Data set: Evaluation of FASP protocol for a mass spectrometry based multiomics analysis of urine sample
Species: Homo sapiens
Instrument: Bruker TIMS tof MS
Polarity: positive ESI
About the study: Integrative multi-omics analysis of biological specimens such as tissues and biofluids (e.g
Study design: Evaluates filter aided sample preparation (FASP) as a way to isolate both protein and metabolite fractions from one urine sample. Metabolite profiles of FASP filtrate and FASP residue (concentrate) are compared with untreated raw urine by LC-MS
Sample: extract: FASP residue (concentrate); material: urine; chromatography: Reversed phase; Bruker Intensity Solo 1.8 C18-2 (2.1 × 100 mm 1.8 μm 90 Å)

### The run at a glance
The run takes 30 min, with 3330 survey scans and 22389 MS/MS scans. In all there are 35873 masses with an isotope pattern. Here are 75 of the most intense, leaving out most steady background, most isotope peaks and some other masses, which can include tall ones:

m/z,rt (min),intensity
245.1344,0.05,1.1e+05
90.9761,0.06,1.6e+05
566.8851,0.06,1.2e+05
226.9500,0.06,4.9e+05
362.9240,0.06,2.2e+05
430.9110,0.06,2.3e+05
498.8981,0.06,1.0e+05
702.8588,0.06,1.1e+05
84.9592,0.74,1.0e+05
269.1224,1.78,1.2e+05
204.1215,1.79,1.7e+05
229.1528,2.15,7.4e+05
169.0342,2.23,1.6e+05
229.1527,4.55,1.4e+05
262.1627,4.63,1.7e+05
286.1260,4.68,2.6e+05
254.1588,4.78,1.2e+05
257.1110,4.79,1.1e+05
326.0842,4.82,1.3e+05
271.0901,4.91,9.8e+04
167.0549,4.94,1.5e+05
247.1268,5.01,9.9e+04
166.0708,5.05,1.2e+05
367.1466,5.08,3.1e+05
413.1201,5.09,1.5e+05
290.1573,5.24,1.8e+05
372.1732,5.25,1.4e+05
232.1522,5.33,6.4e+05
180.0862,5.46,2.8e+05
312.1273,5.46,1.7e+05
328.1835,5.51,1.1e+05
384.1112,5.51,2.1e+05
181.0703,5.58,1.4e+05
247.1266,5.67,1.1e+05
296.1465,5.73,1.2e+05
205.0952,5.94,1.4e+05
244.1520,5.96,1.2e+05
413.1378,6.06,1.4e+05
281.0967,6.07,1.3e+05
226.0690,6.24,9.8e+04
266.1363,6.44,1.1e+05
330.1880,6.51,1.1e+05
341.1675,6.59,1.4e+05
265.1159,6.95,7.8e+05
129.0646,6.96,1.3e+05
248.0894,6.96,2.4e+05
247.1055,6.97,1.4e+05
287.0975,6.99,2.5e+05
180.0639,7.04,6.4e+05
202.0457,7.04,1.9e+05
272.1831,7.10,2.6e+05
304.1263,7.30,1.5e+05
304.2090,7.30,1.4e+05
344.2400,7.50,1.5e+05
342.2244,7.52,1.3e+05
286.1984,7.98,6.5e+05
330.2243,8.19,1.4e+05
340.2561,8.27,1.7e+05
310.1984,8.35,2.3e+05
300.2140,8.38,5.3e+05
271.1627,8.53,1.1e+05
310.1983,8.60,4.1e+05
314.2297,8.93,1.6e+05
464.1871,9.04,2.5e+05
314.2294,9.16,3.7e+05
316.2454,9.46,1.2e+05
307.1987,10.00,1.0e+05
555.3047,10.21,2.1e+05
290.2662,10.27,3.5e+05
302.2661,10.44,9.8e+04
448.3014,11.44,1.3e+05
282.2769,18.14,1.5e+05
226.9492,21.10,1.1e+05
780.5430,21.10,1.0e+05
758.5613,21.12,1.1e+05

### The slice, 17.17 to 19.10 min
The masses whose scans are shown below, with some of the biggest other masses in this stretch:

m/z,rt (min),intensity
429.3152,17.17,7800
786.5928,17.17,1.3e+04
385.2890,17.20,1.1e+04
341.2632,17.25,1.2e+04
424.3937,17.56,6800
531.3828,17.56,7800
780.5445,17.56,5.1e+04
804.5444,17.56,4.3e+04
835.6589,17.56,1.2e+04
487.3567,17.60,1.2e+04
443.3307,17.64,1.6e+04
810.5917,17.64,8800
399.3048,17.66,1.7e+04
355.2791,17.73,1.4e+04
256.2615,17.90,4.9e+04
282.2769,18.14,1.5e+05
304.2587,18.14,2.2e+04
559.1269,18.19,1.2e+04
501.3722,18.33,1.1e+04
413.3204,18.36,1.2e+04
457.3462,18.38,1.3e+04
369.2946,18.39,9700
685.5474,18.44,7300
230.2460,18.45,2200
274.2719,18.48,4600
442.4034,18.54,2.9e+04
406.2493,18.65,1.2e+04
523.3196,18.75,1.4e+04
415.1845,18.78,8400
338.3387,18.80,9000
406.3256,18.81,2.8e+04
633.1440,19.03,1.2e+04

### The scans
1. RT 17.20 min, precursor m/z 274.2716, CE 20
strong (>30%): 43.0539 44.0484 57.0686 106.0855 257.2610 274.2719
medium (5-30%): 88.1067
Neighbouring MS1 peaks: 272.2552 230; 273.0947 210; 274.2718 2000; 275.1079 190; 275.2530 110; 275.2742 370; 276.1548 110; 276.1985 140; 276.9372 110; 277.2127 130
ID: The ion is C16H36NO2+. Confidence 0.99.
Possible structures for C16H32O2 [M+NH4]+ (probability): 0.25 Methyl pentadecanoate, CCCCCCCCCCCCCCC(=O)OC; 0.04 Dodecyl isobutyrate, CCCCCCCCCCCCOC(=O)C(C)C; 0.71 not listed
Peak assignments: 274.2719: C16H36NO2+ precursor; 106.0855: C4H12NO2+; 57.0686: C4H9+; 44.0484: C2H6N+; 43.0539: C3H7+

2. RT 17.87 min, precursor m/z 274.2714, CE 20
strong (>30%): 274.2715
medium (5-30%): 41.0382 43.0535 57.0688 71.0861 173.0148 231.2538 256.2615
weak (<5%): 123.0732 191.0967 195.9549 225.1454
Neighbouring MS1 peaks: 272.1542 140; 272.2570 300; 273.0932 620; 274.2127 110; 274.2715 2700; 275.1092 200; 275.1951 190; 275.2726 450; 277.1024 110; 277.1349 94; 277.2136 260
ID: The ion is C16H36NO2+. Confidence 1.00.
Peak assignments: 274.2715: C16H36NO2+ precursor; 256.2615: C16H34NO+; 57.0688: C4H9+; 43.0535: C3H7+; 41.0382: C3H5+

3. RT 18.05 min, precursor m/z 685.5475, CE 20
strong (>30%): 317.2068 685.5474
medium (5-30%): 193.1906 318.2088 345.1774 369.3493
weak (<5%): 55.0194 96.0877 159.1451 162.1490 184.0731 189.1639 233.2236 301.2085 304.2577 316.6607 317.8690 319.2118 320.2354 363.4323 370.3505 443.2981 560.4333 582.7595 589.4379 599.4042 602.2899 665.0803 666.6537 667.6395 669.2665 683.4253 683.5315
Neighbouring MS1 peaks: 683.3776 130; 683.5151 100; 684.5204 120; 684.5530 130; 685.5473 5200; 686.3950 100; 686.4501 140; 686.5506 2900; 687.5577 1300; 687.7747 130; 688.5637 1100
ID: Ion formula probably C45H74NaO3+. A better scan would help confirm this. Confidence 0.72.
Possible structures for C45H74O3 [M+Na]+ (probability): 0.08 CCCc1oc(CCCCCCCCC(=O)OC2CCC3(C)C(=CCC4C3CCC3(C)C(C(C)CCCC(C)C)CCC43)C2)c(C)c1C; 0.04 CCCCCc1oc(CCCCCCC(=O)OC2CCC3(C)C(=CCC4C3CCC3(C)C(C(C)CCCC(C)C)CCC43)C2)c(C)c1C; 0.88 not listed
Peak assignments: 685.5474: C45H74NaO3+ precursor; 369.3493: C27H45+; 317.2068: C18H30NaO3+

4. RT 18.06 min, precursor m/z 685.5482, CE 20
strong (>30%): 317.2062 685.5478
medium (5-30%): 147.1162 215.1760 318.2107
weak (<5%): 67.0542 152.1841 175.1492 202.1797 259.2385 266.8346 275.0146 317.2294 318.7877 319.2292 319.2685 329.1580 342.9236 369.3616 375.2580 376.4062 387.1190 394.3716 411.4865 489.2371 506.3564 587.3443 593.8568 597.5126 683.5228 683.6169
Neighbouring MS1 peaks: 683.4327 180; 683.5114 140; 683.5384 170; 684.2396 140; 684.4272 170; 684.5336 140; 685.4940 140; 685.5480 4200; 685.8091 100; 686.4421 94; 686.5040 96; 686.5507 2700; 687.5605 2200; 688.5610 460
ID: Ion formula probably C45H74NaO3+. A better scan would help confirm this. Confidence 0.72.
Possible structures for C45H74O3 [M+Na]+ (probability): 0.08 CCCc1oc(CCCCCCCCC(=O)OC2CCC3(C)C(=CCC4C3CCC3(C)C(C(C)CCCC(C)C)CCC43)C2)c(C)c1C; 0.04 CCCCCc1oc(CCCCCCC(=O)OC2CCC3(C)C(=CCC4C3CCC3(C)C(C(C)CCCC(C)C)CCC43)C2)c(C)c1C; 0.88 not listed
Peak assignments: 685.5478: C45H74NaO3+ precursor; 317.2062: C18H30NaO3+; 147.1162: C11H15+

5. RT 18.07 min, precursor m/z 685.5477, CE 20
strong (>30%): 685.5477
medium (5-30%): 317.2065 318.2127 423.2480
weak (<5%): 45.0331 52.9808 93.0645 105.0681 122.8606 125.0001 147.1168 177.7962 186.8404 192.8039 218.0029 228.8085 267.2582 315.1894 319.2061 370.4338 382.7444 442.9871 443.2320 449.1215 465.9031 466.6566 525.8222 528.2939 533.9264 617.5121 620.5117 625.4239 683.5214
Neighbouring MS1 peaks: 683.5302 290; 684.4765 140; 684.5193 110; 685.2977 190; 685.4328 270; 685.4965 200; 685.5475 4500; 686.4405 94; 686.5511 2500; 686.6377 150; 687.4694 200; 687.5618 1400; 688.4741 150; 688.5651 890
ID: Ion formula probably C45H74NaO3+. A better scan would help confirm this.

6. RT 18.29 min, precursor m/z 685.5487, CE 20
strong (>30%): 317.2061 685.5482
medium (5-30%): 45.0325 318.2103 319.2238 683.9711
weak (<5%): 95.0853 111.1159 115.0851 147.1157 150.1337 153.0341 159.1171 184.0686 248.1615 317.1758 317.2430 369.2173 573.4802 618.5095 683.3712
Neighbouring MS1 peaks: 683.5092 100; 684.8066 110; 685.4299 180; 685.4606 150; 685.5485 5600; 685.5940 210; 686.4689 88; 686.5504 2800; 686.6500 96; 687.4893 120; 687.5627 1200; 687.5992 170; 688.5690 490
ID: Likely the lipid CE 18:3;O (C45H74O3, [M+Na]+). Confidence 0.75.
Peak assignments: 685.5482: C45H74NaO3+ precursor; 319.2238: C20H31O3+; 317.2061: C18H30NaO3+; 147.1157: C11H15+; 45.0325: C2H5O+

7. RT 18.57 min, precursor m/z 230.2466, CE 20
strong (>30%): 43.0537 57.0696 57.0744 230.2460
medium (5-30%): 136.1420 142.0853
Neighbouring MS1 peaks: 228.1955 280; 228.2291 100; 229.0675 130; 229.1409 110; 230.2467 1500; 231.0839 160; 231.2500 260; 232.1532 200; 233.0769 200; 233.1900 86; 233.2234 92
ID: Ion formula probably C14H32NO+. A better scan would help confirm this. Confidence 0.90.
Peak assignments: 230.2460: C14H32NO+ precursor; 57.0696: C4H9+; 43.0537: C3H7+

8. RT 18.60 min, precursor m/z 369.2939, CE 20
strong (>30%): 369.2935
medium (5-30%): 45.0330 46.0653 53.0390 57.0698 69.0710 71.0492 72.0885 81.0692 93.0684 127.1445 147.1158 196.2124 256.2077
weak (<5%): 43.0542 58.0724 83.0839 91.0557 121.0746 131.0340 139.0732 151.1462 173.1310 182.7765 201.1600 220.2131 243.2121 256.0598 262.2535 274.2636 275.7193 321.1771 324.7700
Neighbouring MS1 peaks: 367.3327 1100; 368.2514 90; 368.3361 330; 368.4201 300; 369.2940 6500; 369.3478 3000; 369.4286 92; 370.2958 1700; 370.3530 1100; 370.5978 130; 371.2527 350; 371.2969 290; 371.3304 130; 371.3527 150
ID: Small ions: 147.1158 C11H15+, 121.0746 C7H9N2+, 81.0692 C6H9+, 57.0698 C4H9+, 46.0653 C2H8N+, 45.0330 C2H5O+, 43.0542 C3H7+.

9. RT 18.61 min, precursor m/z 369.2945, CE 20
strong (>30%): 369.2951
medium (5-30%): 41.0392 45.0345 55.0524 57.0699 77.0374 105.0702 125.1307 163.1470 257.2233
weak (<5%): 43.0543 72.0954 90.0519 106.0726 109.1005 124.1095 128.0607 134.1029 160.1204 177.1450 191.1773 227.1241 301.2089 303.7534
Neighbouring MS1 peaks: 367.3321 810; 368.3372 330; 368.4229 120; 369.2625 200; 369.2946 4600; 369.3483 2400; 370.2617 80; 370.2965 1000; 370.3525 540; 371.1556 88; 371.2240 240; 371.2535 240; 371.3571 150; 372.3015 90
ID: Small ions: 163.1470 C12H19+, 109.1005 C8H13+, 57.0699 C4H9+, 43.0543 C3H7+.

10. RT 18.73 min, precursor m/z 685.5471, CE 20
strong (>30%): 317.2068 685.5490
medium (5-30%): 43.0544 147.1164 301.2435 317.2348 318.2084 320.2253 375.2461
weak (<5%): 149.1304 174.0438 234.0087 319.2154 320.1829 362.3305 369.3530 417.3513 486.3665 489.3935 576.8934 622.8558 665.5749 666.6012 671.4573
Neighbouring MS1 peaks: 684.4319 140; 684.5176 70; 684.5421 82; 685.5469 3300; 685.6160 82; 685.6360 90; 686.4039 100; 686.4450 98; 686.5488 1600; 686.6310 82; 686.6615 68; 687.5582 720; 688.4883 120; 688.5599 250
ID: C45H74NaO3+; most likely C45H74O3 as [M+Na]+. No structure assigned. Confidence 0.76. Class: Steroids and steroid derivatives. A better scan would help confirm this.
Peak assignments: 685.5490: C45H74NaO3+ precursor; 317.2068: C18H30NaO3+; 149.1304: C11H17+; 147.1164: C11H15+; 43.0544: C3H7+

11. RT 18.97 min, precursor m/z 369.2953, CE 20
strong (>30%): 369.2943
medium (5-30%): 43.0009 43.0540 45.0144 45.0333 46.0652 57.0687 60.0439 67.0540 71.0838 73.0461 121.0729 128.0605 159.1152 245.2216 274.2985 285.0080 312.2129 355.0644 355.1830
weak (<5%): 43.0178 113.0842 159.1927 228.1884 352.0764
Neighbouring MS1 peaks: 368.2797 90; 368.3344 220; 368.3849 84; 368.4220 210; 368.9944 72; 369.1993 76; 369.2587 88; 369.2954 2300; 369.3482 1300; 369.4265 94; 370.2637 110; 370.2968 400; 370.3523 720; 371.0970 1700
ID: Small ions: 159.1152 C12H15+, 67.0540 C5H7+, 60.0439 C2H6NO+, 46.0652 C2H8N+, 45.0333 C2H5O+, 43.0540 C3H7+, 43.0178 C2H3O+.

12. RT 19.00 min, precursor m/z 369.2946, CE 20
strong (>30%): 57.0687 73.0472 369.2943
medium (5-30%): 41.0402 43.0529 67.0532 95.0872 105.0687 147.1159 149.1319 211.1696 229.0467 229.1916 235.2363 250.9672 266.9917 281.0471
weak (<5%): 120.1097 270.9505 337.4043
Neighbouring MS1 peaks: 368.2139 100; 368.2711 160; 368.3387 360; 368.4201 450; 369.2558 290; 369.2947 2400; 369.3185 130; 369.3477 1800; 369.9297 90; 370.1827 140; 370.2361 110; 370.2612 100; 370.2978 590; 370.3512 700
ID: Small ions: 149.1319 C11H17+, 147.1159 C11H15+, 105.0687 C8H9+, 67.0532 C5H7+. The spectrum may be mixed.

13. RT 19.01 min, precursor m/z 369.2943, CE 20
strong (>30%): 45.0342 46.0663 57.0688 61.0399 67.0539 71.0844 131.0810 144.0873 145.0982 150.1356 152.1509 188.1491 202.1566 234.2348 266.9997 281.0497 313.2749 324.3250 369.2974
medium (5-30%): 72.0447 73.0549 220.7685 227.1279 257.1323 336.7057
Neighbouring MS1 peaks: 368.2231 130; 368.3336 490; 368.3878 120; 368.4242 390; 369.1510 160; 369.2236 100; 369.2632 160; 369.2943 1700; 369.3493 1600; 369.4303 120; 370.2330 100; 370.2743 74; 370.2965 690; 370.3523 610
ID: Small ions: 131.0810 C5H11N2O2+, 67.0539 C5H7+. The spectrum may be mixed.

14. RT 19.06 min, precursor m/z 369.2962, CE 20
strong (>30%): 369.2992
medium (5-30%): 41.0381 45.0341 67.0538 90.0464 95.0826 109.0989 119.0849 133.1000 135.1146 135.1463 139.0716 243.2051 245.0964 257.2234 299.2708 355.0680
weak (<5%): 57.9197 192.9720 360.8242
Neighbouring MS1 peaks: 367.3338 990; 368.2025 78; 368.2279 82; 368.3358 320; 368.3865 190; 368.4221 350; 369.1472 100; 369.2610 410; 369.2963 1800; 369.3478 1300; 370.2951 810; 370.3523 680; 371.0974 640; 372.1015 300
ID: Ion formula probably C22H41O4+. The spectrum may be mixed.

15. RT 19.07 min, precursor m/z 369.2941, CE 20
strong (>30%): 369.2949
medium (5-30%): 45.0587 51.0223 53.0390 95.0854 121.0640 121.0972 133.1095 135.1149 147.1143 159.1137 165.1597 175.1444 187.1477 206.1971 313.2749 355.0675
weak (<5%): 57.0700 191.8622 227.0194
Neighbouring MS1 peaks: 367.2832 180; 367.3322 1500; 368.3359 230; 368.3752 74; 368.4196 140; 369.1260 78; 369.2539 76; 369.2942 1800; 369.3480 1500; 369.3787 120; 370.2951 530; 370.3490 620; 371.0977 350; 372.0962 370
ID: Small ions: 121.0640 C8H9O+, 57.0700 C4H9+, 51.0223 C4H3+. The spectrum may be mixed.

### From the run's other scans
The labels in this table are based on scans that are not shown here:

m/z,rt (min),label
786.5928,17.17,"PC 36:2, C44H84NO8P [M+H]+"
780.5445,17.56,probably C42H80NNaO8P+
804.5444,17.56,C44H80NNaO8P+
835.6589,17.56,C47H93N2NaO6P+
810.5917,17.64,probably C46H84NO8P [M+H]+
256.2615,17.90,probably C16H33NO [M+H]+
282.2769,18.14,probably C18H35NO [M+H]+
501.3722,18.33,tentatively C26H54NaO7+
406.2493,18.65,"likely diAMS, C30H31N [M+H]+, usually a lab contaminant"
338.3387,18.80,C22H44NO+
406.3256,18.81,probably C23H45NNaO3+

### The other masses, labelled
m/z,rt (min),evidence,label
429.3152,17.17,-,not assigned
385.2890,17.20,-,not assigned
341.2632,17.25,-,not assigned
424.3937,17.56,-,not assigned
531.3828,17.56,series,"probably a PEG-type polymer or detergent, in a series with steps of C2H4O"
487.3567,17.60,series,"probably a PEG-type polymer or detergent, in a series with steps of C2H4O"
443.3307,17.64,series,"probably a PEG-type polymer or detergent, in a series with steps of C2H4O"
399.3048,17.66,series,"probably a PEG-type polymer or detergent, in a series with steps of C2H4O"
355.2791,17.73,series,"probably a PEG-type polymer or detergent, in a series with steps of C2H4O"
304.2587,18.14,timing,probably [M+Na]+ of the molecule that gives 282.2769 (C18H35NO)
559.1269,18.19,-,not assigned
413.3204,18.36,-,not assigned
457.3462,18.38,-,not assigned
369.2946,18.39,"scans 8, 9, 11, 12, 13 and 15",not assigned
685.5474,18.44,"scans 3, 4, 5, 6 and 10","likely CE 18:3;O, C45H74O3 [M+Na]+"
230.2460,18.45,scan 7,tentatively C14H32NO+
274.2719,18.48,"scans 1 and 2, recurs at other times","C16H36NO2+ (perhaps background, or a peak's tail)"
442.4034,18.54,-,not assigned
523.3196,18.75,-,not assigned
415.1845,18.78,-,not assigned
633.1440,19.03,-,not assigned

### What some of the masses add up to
- At 18.14 min, 2 masses probably come from one molecule, C18H35NO: 282.2769 [M+H]+ and 304.2587 [M+Na]+.